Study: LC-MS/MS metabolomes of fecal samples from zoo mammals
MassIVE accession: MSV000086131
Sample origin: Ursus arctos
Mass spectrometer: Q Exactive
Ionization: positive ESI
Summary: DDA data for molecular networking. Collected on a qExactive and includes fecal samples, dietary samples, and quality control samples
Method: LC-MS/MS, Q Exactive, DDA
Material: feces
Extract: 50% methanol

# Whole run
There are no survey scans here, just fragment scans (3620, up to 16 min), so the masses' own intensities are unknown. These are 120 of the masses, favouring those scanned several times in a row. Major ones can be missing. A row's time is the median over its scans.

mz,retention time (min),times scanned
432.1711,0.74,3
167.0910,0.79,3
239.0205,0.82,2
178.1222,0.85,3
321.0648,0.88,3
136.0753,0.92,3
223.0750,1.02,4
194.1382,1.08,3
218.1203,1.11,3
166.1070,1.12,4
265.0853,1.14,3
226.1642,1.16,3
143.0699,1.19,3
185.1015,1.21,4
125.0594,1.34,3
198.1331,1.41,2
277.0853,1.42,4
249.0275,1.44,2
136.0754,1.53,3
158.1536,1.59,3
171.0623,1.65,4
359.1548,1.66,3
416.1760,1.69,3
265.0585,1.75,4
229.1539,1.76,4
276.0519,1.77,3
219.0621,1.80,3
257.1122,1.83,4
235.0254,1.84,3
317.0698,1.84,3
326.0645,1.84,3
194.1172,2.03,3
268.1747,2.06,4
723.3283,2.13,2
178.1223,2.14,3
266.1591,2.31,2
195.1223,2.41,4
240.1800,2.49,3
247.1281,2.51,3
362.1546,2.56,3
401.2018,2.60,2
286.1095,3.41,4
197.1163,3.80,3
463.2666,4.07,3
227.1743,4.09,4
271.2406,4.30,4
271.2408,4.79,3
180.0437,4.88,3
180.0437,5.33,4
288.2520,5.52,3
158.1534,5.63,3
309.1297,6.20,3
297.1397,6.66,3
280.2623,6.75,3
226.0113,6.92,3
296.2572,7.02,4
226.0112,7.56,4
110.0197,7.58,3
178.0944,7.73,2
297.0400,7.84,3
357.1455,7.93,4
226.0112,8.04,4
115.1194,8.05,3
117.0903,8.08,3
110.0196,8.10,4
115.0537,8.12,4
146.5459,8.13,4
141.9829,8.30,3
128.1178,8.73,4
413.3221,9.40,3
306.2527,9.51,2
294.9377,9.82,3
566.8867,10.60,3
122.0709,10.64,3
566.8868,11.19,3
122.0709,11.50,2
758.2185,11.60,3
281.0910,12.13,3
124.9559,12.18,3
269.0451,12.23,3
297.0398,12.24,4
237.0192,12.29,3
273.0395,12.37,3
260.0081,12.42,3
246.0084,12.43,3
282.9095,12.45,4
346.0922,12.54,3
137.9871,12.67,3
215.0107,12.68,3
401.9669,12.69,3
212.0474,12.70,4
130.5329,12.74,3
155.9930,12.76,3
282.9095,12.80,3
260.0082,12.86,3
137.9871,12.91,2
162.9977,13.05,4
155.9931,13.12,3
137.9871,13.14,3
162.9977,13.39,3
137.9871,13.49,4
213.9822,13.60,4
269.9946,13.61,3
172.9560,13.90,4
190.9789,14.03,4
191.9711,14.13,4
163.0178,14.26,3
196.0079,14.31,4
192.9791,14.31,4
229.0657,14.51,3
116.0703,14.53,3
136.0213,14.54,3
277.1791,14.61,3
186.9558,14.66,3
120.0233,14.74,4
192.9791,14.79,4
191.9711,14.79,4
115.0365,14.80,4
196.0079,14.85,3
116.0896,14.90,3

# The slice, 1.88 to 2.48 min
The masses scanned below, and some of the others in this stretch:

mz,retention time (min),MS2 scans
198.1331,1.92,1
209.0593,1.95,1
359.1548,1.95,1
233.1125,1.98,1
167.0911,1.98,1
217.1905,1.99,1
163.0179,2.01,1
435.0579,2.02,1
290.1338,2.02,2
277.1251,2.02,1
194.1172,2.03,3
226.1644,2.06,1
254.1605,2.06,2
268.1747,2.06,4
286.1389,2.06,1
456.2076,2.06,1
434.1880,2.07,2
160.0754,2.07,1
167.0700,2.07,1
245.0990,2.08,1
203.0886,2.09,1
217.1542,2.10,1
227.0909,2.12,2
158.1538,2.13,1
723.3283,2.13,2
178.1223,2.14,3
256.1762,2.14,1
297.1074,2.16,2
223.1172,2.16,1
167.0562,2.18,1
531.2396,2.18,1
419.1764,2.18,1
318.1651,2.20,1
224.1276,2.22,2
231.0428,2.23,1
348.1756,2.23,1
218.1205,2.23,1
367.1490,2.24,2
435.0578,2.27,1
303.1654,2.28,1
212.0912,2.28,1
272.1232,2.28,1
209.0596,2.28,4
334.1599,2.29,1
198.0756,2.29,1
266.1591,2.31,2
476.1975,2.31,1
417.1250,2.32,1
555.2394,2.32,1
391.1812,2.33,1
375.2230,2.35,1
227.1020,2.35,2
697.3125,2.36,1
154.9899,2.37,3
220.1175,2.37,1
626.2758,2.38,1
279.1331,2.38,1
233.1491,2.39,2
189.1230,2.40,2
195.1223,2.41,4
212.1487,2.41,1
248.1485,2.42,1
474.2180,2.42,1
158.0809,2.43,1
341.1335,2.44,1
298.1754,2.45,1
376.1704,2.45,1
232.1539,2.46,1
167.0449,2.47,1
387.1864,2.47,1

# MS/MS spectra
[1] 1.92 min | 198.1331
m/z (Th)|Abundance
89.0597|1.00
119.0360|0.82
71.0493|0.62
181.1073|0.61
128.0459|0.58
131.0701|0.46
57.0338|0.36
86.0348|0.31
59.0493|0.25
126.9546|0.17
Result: C7H20NO5+; most likely C7H16O5 as [M+NH4]+. No structure assigned. Confidence 0.92. Likely class: Glycerolipids.
Fragment ions:
- 57.0338 C3H5O+
- 59.0493 C3H7O+
- 71.0493 C4H7O+
- 89.0597 C4H9O2+
- 131.0701 C6H11O3+
- 181.1073 C7H17O5+ (loss of NH3)
Possible structures for C7H16O5 [M+NH4]+ (probability):
- 3-(2-hydroxy-3-methoxypropoxy)propane-1,2-diol, COCC(O)COCC(O)CO (0.08)
- 3-[(2S)-3-hydroxy-2-methoxypropoxy]propane-1,2-diol, COC(CO)COCC(O)CO (0.07)
- not listed (0.85)

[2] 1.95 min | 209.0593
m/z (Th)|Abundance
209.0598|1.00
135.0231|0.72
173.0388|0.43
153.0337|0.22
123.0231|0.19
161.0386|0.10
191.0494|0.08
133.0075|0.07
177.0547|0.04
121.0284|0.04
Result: Precursor ion composition C14H9O2+; no structure assigned.
Fragment ions:
- 121.0284 C7H5O2+ (loss of C7H4)
- 209.0598 C14H9O2+ precursor

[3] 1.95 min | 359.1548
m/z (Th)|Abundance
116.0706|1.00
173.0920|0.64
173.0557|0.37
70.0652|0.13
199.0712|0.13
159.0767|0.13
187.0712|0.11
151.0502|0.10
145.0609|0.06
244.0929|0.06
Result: C14H23N4O7+; most likely C14H22N4O7 as [M+H]+. No structure assigned. Confidence 0.99.
Fragment ions:
- 70.0652 C4H8N+
- 116.0706 C5H10NO2+
- 145.0609 C5H9N2O3+
- 151.0502 C7H7N2O2+
- 159.0767 C6H11N2O3+
- 173.0557 C6H9N2O4+
- 173.0920 C7H13N2O3+
- 187.0712 C7H11N2O4+
- 199.0712 C8H11N2O4+
- 244.0929 C9H14N3O5+
Possible structures for C14H22N4O7 [M+H]+ (probability):
- CC(NC(=O)C(N)CC(=O)O)C(=O)NCC(=O)N1CCCC1C(=O)O (in silico) (0.07)
- CC(N)C(=O)NC(CC(=O)O)C(=O)NCC(=O)N1CCCC1C(=O)O (in silico) (0.06)
- not listed (0.87)

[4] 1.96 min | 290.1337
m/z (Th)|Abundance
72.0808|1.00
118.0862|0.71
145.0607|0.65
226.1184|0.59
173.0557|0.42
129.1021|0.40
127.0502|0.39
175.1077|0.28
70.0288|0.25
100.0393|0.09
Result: C11H20N3O6+; most likely C11H19N3O6 as [M+H]+. No structure assigned. Confidence 0.99.
Fragment ions:
- 70.0288 C3H4NO+
- 72.0808 C4H10N+
- 100.0393 C4H6NO2+
- 118.0862 C5H12NO2+
- 127.0502 C5H7N2O2+
- 129.1021 C6H13N2O+
- 145.0607 C5H9N2O3+
- 173.0557 C6H9N2O4+
- 175.1077 C7H15N2O3+
- 226.1184 C10H16N3O3+ (loss of CH2O2 + H2O)
Possible structures for C11H19N3O6 [M+H]+ (probability):
- Asp-Gly-Val, CC(C)C(NC(=O)CNC(=O)C(N)CC(=O)O)C(=O)O (0.14)
- CC(C)C(NC(=O)CNC(=O)CC(N)C(=O)O)C(=O)O (in silico) (0.04)
- not listed (0.82)

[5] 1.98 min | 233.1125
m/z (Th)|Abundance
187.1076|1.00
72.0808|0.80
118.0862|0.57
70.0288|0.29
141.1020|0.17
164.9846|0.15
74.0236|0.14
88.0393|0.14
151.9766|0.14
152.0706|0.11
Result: Ion formula C9H17N2O5+; adduct and structure open. Confidence 1.00.
Fragment ions:
- 70.0288 C3H4NO+
- 72.0808 C4H10N+
- 74.0236 C2H4NO2+
- 88.0393 C3H6NO2+
- 118.0862 C5H12NO2+
- 141.1020 C7H13N2O+ (loss of C2H4O4)
- 152.0706 C8H10NO2+
- 187.1076 C8H15N2O3+ (loss of CH2O2)

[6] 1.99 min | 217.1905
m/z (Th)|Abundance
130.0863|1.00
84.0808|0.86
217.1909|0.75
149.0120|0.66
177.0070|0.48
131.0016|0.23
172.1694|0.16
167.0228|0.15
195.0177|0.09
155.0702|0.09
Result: C11H25N2O2+; most likely C11H24N2O2 as [M+H]+. No structure assigned. Confidence 0.96. Likely class: Carboxylic acids and derivatives.
Fragment ions:
- 84.0808 C5H10N+
- 130.0863 C6H12NO2+ (loss of C5H13N)
- 172.1694 C10H22NO+ (loss of CH3NO)
- 217.1909 C11H25N2O2+ precursor
Possible structures for C11H24N2O2 [M+H]+ (probability):
- CCCC(C)NC(CCCCN)C(=O)O (0.28)
- 2-amino-6-(pentan-2-ylamino)hexanoic acid, CCCC(C)NCCCCC(N)C(=O)O (0.20)
- not listed (0.52)

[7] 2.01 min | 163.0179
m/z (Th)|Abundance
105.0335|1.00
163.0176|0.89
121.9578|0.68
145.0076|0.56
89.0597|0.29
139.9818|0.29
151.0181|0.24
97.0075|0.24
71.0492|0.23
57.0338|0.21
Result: Precursor loses H2O to 145.0076. Low-mass fragments fit 71.0492 C4H7O+, 57.0338 C3H5O+.

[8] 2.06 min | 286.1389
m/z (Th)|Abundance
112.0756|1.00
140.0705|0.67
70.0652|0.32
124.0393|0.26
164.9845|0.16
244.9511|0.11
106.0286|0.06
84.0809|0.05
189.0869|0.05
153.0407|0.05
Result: C12H20N3O5+; most likely C12H19N3O5 as [M+H]+. No structure assigned. Confidence 0.95. Likely class: Carboxylic acids and derivatives.
Fragment ions:
- 70.0652 C4H8N+
- 84.0809 C5H10N+
- 106.0286 C6H4NO+
- 112.0756 C6H10NO+
- 124.0393 C6H6NO2+
- 140.0705 C7H10NO2+
- 189.0869 C7H13N2O4+ (loss of C5H7NO)
Possible structures for C12H19N3O5 [M+H]+ (probability):
- CC(=O)N1CCCC1C(=O)NC(CCC(N)=O)C(=O)O (in silico) (0.15)
- not listed (0.85)

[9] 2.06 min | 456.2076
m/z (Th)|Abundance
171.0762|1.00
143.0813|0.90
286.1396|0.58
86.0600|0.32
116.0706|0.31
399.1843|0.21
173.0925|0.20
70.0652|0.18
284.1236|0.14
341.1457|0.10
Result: C19H30N5O8+; most likely C19H29N5O8 as [M+H]+. No structure assigned. Confidence 0.99.
Fragment ions:
- 70.0652 C4H8N+
- 86.0600 C4H8NO+
- 116.0706 C5H10NO2+
- 143.0813 C6H11N2O2+
- 171.0762 C7H11N2O3+
- 173.0925 C7H13N2O3+
- 284.1236 C12H18N3O5+
- 286.1396 C12H20N3O5+
- 341.1457 C14H21N4O6+
Possible structures for C19H29N5O8 [M+H]+ (probability):
- NCC(=O)N1CC(O)CC1C(=O)N1CC(O)CC1C(=O)NCC(=O)N1CCCC1C(=O)O (in silico) (0.22)
- not listed (0.78)

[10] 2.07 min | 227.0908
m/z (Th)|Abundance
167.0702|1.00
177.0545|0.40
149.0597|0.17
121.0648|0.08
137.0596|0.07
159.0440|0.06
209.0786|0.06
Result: C11H15O5+; most likely C11H14O5 as [M+H]+. No structure assigned. Confidence 0.97.
Fragment ions:
- 121.0648 C8H9O+
- 137.0596 C8H9O2+ (loss of C3H6O3)
- 149.0597 C9H9O2+ (loss of C2H6O3)
- 159.0440 C10H7O2+
- 167.0702 C9H11O3+ (loss of C2H4O2)
- 177.0545 C10H9O3+

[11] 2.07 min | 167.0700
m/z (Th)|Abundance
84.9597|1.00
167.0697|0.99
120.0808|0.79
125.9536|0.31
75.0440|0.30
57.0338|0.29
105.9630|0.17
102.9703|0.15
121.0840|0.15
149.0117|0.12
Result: Low-mass fragments fit 75.0440 C3H7O2+, 57.0338 C3H5O+.

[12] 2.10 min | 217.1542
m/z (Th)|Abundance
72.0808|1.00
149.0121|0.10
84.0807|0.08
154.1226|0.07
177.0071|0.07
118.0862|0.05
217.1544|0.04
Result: C10H21N2O3+; most likely C10H20N2O3 as [M+H]+. No structure assigned. Confidence 0.99. Likely class: Carboxylic acids and derivatives.
Fragment ions:
- 72.0808 C4H10N+
- 84.0807 C5H10N+
- 118.0862 C5H12NO2+ (loss of C5H9NO)
- 154.1226 C9H16NO+ (loss of CH5NO2)
- 217.1544 C10H21N2O3+ precursor

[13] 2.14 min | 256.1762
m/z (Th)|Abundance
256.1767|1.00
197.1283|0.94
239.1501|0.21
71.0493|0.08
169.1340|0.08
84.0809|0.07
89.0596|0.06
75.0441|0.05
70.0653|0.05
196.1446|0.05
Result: C11H22N5O2+; most likely C11H21N5O2 as [M+H]+. No structure assigned. Confidence 0.93. Likely class: Carboxylic acids and derivatives.
Fragment ions:
- 70.0653 C4H8N+
- 71.0493 C4H7O+
- 75.0441 C3H7O2+
- 84.0809 C5H10N+
- 169.1340 C9H17N2O+ (loss of C2H5N3O)
- 196.1446 C10H18N3O+ (loss of CH4N2O)
- 197.1283 C10H17N2O2+ (loss of CH5N3)
- 239.1501 C11H19N4O2+ (loss of NH3)
- 256.1767 C11H22N5O2+ precursor
Possible structures for C11H21N5O2 [M+H]+ (probability):
- CC(C)C1NC(=O)C(CCCNC(=N)N)NC1=O (in silico) (0.18)
- not listed (0.82)

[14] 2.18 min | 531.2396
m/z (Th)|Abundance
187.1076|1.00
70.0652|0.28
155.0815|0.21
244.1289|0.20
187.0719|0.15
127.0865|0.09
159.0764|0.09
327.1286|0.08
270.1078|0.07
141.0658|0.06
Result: C21H35N6O10+; most likely C21H34N6O10 as [M+H]+. No structure assigned. Confidence 0.95. Likely class: Polypeptides.
Fragment ions:
- 70.0652 C4H8N+
- 127.0865 C6H11N2O+
- 141.0658 C6H9N2O2+
- 155.0815 C7H11N2O2+
- 159.0764 C6H11N2O3+
- 187.1076 C8H15N2O3+
- 244.1289 C10H18N3O4+
- 270.1078 C11H16N3O5+

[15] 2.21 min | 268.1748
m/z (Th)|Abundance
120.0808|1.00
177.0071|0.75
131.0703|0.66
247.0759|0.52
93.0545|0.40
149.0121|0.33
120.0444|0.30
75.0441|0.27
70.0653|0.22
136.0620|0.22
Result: Low-mass fragments fit 120.0808 C8H10N+, 93.0545 C3H9O3+, 75.0441 C3H7O2+, 70.0653 C4H8N+.

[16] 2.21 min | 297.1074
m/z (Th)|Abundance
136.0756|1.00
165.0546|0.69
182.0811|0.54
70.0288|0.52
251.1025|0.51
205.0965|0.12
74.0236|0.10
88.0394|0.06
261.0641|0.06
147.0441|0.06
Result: Tentatively NC(CC(=O)NC(Cc1ccc(O)cc1)C(=O)O)C(=O)O (C13H16N2O6, [M+H]+). Confidence 0.62.
Fragment ions:
- 70.0288 C3H4NO+
- 74.0236 C2H4NO2+
- 88.0394 C3H6NO2+
- 136.0756 C8H10NO+
- 147.0441 C9H7O2+
- 165.0546 C9H9O3+
- 182.0811 C9H12NO3+
- 205.0965 C11H13N2O2+ (loss of C2H4O4)
- 251.1025 C12H15N2O4+ (loss of CH2O2)
Possible structures for C13H16N2O6 [M+H]+ (probability):
- NC(CC(=O)NC(Cc1ccc(O)cc1)C(=O)O)C(=O)O (0.62)
- Aspartyltyrosine, NC(CC(=O)O)C(=O)NC(Cc1ccc(O)cc1)C(=O)O (0.09)
- not listed (0.29)

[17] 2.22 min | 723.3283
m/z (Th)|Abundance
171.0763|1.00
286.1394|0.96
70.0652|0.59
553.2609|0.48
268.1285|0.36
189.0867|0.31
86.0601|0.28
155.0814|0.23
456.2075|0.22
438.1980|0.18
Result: C31H47N8O12+; most likely C31H46N8O12 as [M+H]+. No structure assigned. Confidence 0.89. Likely class: Carboxylic acids and derivatives.
Fragment ions:
- 70.0652 C4H8N+
- 86.0601 C4H8NO+
- 155.0814 C7H11N2O2+
- 171.0763 C7H11N2O3+
- 189.0867 C7H13N2O4+
- 268.1285 C12H18N3O4+
- 286.1394 C12H20N3O5+
- 553.2609 C24H37N6O9+
Possible structures for C31H46N8O12 [M+H]+ (probability):
- O=C(O)CNC(=O)C1CC(O)CN1C(=O)C1CCCN1C(=O)CNC(=O)C1CC(O)CN1C(=O)C1CCCN1C(=O)CNC(=O)C1CC(O)CN1 (in silico) (0.16)
- not listed (0.84)

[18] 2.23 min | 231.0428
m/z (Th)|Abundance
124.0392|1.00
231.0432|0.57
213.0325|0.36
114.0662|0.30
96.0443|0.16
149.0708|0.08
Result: C8H11N2O4S+; most likely C8H10N2O4S as [M+H]+. No structure assigned. Confidence 0.98.
Fragment ions:
- 96.0443 C5H6NO+
- 124.0392 C6H6NO2+
- 149.0708 C8H9N2O+ (loss of H2O3S)
- 213.0325 C8H9N2O3S+ (loss of H2O)
- 231.0432 C8H11N2O4S+ precursor
Possible structures for C8H10N2O4S [M+H]+ (probability):
- O=C(NCCS(=O)(=O)O)c1ccccn1 (in silico) (0.22)
- not listed (0.78)

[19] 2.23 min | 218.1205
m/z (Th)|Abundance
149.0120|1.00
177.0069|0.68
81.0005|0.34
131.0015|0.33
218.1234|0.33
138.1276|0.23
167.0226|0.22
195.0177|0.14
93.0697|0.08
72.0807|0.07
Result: Tentative composition C10H20NO2S+. Much of the strong signal is not assigned to this ion.

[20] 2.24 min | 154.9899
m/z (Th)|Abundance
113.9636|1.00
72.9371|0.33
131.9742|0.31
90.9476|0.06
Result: Likely inorganic or metal-containing ion. Confidence 0.80.

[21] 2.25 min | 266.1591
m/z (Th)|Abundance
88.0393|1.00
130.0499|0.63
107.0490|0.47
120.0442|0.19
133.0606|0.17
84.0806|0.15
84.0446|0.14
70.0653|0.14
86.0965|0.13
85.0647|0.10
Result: Tentative composition C11H24NO6+. This ion alone may not settle the call. Confidence 0.69.
Fragment ions:
- 70.0653 C4H8N+
- 84.0446 C4H6NO+
- 84.0806 C5H10N+
- 85.0647 C5H9O+
- 86.0965 C5H12N+
- 88.0393 C3H6NO2+
- 107.0490 C7H7O+
- 120.0442 C7H6NO+
- 130.0499 C5H8NO3+

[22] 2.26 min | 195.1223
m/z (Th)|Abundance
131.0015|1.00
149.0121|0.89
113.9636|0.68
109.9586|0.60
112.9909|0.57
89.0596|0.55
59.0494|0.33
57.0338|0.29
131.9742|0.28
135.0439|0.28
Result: Tentative composition C8H19O5+. Much of the strong signal is not assigned to this ion.

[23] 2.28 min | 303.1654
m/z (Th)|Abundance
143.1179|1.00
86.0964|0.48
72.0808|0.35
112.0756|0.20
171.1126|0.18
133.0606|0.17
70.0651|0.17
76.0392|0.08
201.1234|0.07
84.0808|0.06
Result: C12H23N4O5+; most likely C12H22N4O5 as [M+H]+. No structure assigned. This scan alone may not settle the call. Confidence 0.90.
Fragment ions:
- 70.0651 C4H8N+
- 72.0808 C4H10N+
- 76.0392 C2H6NO2+
- 84.0808 C5H10N+
- 86.0964 C5H12N+
- 112.0756 C6H10NO+
- 133.0606 C4H9N2O3+
- 143.1179 C7H15N2O+
- 171.1126 C8H15N2O2+
- 201.1234 C9H17N2O3+

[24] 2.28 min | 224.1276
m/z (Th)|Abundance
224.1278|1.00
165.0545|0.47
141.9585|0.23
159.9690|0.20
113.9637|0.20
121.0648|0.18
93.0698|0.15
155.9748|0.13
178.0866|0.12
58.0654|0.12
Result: Ion formula C12H18NO3+; adduct and structure open. This scan alone may not settle the call.

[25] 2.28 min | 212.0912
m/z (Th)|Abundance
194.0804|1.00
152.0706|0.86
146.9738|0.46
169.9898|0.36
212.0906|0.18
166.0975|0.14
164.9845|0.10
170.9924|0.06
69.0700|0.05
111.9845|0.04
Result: C10H14NO4+; most likely C10H13NO4 as [M+H]+. No structure assigned. Confidence 0.76.
Fragment ions:
- 69.0700 C5H9+
- 152.0706 C8H10NO2+ (loss of C2H4O2)
- 194.0804 C10H12NO3+ (loss of H2O)
- 212.0906 C10H14NO4+ precursor

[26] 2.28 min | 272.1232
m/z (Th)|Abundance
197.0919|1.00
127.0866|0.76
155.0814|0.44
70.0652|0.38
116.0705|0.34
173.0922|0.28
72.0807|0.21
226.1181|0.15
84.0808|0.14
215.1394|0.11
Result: C11H18N3O5+; most likely C11H17N3O5 as [M+H]+. No structure assigned. Confidence 0.75.
Fragment ions:
- 70.0652 C4H8N+
- 72.0807 C4H10N+
- 84.0808 C5H10N+
- 116.0705 C5H10NO2+
- 127.0866 C6H11N2O+
- 155.0814 C7H11N2O2+
- 173.0922 C7H13N2O3+ (loss of C4H5NO2)
- 197.0919 C9H13N2O3+ (loss of C2H5NO2)
- 226.1181 C10H16N3O3+ (loss of CH2O2)
Possible structures for C11H17N3O5 [M+H]+ (probability):
- CC(C)C1N=C(O)C(CC(=O)NCC(=O)O)N=C1O (in silico) (0.17)
- not listed (0.83)

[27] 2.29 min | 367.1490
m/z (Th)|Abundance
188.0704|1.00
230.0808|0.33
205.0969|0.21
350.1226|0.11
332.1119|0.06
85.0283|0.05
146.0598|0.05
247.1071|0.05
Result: C17H23N2O7+; most likely C17H22N2O7 as [M+H]+. No structure assigned. Confidence 0.95.
Fragment ions:
- 85.0283 C4H5O2+
- 146.0598 C9H8NO+
- 188.0704 C11H10NO2+
- 205.0969 C11H13N2O2+
- 230.0808 C13H12NO3+
- 247.1071 C13H15N2O3+
- 332.1119 C17H18NO6+ (loss of H2O + NH3)
- 350.1226 C17H20NO7+ (loss of NH3)
Possible structures for C17H22N2O7 [M+H]+ (probability):
- Tryptophan 2-C-mannoside, NC(Cc1c(C2OC(CO)C(O)C(O)C2O)[nH]c2ccccc12)C(=O)O (0.29)
- 1-beta-D-Glucopyranosyl-L-tryptophan, NC(Cc1cn(C2OC(CO)C(O)C(O)C2O)c2ccccc12)C(=O)O (0.09)
- NC(Cc1c[nH]c2ccccc12)C(=O)OC1C(O)OC(CO)C(O)C1O (0.04)
- not listed (0.58)

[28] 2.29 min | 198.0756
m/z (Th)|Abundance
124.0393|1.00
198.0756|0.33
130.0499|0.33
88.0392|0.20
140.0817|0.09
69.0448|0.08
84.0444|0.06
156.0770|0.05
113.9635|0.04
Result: C9H12NO4+; most likely C9H11NO4 as [M+H]+. No structure assigned. Confidence 0.74.
Fragment ions:
- 84.0444 C4H6NO+
- 88.0392 C3H6NO2+
- 124.0393 C6H6NO2+ (loss of C3H6O2)
- 130.0499 C5H8NO3+ (loss of C4H4O)
- 198.0756 C9H12NO4+ precursor

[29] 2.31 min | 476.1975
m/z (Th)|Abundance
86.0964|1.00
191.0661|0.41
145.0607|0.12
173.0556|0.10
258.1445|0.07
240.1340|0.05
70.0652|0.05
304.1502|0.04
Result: C18H30N5O10+; most likely C18H29N5O10 as [M+H]+. No structure assigned. Confidence 0.99. Likely class: Polypeptides.
Fragment ions:
- 70.0652 C4H8N+
- 86.0964 C5H12N+
- 145.0607 C5H9N2O3+
- 173.0556 C6H9N2O4+
- 191.0661 C6H11N2O5+
- 240.1340 C11H18N3O3+
- 258.1445 C11H20N3O4+
- 304.1502 C12H22N3O6+

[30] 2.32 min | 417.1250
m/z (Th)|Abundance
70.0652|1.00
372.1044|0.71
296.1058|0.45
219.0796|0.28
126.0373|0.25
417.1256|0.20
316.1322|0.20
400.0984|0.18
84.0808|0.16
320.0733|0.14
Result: C16H25N4O5S2+; most likely C16H24N4O5S2 as [M+H]+. No structure assigned. Confidence 0.79.
Fragment ions:
- 70.0652 C4H8N+
- 84.0808 C5H10N+
- 126.0373 C6H8NS+
- 296.1058 C13H18N3O3S+
- 316.1322 C13H22N3O4S+
- 320.0733 C11H18N3O4S2+ (loss of C5H7NO)
- 372.1044 C15H22N3O4S2+ (loss of CH3NO)
- 400.0984 C16H22N3O5S2+ (loss of NH3)
- 417.1256 C16H25N4O5S2+ precursor
Possible structures for C16H24N4O5S2 [M+H]+ (probability):
- NC1CSSCC(C(=O)O)NC(=O)C2CCCN2C(=O)C2CCCN2C1=O (in silico) (0.12)
- not listed (0.88)

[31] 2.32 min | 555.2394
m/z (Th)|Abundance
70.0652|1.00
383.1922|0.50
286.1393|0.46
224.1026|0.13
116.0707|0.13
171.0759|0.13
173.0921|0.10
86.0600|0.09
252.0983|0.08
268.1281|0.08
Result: Low-mass fragments fit 173.0921 C7H13N2O3+, 171.0759 C7H11N2O3+, 116.0707 C5H10NO2+, 86.0600 C4H8NO+, 70.0652 C4H8N+.

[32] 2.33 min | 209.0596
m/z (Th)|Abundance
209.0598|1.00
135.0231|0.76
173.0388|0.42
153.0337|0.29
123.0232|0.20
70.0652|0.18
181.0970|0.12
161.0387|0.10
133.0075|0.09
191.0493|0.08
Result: Reads as calcium adduct ion (CaC8H13N2O2+). This scan alone may not settle the call. Confidence 0.77.

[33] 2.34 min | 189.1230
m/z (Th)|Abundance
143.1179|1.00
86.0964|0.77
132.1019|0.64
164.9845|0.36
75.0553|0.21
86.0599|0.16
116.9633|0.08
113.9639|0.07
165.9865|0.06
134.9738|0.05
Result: Likely Gly-Leu, CC(C)CC(NC(=O)CN)C(=O)O or a close isomer (C8H16N2O3, [M+H]+). Confidence 0.78. Likely class: Carboxylic acids and derivatives.
Fragment ions:
- 75.0553 C2H7N2O+
- 86.0599 C4H8NO+
- 86.0964 C5H12N+
- 132.1019 C6H14NO2+ (loss of C2H3NO)
- 143.1179 C7H15N2O+ (loss of CH2O2)

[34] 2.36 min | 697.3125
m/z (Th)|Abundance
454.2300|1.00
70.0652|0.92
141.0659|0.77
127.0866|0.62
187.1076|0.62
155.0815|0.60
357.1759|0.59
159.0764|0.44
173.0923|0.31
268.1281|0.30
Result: Low-mass fragments fit 173.0923 C7H13N2O3+, 159.0764 C6H11N2O3+, 155.0815 C7H11N2O2+, 141.0659 C6H9N2O2+, 127.0866 C6H11N2O+, 70.0652 C4H8N+.

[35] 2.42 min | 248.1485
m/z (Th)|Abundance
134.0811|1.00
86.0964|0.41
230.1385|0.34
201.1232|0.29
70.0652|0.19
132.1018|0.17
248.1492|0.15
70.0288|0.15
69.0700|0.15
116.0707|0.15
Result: C11H22NO5+; most likely C11H21NO5 as [M+H]+. No structure assigned. Confidence 0.89. Likely class: Carboxylic acids and derivatives.
Fragment ions:
- 69.0700 C5H9+
- 70.0288 C3H4NO+
- 70.0652 C4H8N+
- 86.0964 C5H12N+
- 116.0707 C5H10NO2+
- 132.1018 C6H14NO2+
- 134.0811 C5H12NO3+
- 230.1385 C11H20NO4+ (loss of H2O)
- 248.1492 C11H22NO5+ precursor

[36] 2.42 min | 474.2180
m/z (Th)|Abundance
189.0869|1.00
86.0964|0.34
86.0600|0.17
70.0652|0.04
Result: Ion formula C19H32N5O9+; adduct and structure open. Confidence 0.98.
Fragment ions:
- 70.0652 C4H8N+
- 86.0600 C4H8NO+
- 86.0964 C5H12N+
- 189.0869 C7H13N2O4+

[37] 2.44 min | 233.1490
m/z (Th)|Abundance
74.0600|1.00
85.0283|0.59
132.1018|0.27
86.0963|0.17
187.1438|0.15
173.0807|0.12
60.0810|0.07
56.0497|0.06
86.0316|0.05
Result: C10H21N2O4+; most likely C10H20N2O4 as [M+H]+. No structure assigned. Confidence 0.99. Likely class: Carboxylic acids and derivatives.
Fragment ions:
- 56.0497 C3H6N+
- 60.0810 C3H10N+
- 74.0600 C3H8NO+
- 85.0283 C4H5O2+
- 86.0963 C5H12N+
- 132.1018 C6H14NO2+
- 173.0807 C8H13O4+ (loss of C2H8N2)
- 187.1438 C9H19N2O2+ (loss of CH2O2)

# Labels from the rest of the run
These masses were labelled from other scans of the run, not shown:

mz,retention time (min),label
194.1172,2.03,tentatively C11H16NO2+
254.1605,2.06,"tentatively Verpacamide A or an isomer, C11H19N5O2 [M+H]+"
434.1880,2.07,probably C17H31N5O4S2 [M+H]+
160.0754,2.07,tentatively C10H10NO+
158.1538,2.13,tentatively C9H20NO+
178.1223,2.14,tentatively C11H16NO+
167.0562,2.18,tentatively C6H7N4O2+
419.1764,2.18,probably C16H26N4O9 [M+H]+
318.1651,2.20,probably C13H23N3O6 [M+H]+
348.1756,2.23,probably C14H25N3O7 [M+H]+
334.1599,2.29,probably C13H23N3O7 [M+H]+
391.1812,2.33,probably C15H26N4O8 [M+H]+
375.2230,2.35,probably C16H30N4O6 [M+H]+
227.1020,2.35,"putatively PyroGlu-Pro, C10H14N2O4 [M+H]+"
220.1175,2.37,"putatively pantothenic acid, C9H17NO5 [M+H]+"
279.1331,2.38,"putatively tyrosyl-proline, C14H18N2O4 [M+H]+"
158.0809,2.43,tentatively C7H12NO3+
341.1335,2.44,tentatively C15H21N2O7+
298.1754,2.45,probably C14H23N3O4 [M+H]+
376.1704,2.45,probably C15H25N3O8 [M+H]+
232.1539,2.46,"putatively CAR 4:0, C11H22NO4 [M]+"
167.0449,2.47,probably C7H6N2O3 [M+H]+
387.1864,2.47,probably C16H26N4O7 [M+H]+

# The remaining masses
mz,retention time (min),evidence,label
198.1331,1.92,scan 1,probably C7H16O5 [M+NH4]+
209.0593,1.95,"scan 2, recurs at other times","C14H9O2+ (perhaps background, or a peak's tail)"
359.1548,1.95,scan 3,probably C14H22N4O7 [M+H]+
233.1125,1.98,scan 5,C9H17N2O5+
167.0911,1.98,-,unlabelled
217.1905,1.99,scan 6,probably C11H24N2O2 [M+H]+
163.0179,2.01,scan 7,unlabelled
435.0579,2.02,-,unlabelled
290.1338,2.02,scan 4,probably C11H19N3O6 [M+H]+
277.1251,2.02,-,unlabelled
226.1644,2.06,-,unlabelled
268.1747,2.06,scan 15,unlabelled
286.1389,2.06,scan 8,probably C12H19N3O5 [M+H]+
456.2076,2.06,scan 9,probably C19H29N5O8 [M+H]+
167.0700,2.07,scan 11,unlabelled
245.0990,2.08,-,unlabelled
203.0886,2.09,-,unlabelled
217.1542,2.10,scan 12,probably C10H20N2O3 [M+H]+
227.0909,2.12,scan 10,probably C11H14O5 [M+H]+
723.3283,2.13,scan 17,probably C31H46N8O12 [M+H]+
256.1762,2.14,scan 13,probably C11H21N5O2 [M+H]+
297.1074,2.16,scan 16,"tentatively NC(CC(=O)NC(Cc1ccc(O)cc1)C(=O)O)C(=O)O, C13H16N2O6 [M+H]+"
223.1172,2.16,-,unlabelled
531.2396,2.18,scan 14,probably C21H34N6O10 [M+H]+
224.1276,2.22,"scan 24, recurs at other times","probably C12H18NO3+ (perhaps background, or a peak's tail)"
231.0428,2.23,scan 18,probably C8H10N2O4S [M+H]+
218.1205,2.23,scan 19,tentatively C10H20NO2S+ (the spectrum may be mixed)
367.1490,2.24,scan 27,probably C17H22N2O7 [M+H]+
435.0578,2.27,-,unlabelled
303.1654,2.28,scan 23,probably C12H22N4O5 [M+H]+
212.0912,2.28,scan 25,probably C10H13NO4 [M+H]+
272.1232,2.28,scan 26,probably C11H17N3O5 [M+H]+
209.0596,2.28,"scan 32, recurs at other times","probably a calcium adduct ion (perhaps background, or a peak's tail)"
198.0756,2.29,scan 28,probably C9H11NO4 [M+H]+
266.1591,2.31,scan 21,tentatively C11H24NO6+
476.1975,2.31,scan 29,probably C18H29N5O10 [M+H]+
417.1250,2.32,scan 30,probably C16H24N4O5S2 [M+H]+
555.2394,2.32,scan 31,unlabelled
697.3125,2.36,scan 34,unlabelled
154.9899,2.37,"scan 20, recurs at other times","probably an inorganic or metal-containing ion (perhaps background, or a peak's tail)"
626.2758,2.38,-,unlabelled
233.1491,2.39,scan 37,probably C10H20N2O4 [M+H]+
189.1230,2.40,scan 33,"likely Gly-Leu or an isomer, C8H16N2O3 [M+H]+"
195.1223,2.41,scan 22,tentatively C8H19O5+ (the spectrum may be mixed)
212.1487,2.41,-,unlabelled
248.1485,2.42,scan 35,probably C11H21NO5 [M+H]+
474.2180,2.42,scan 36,C19H32N5O9+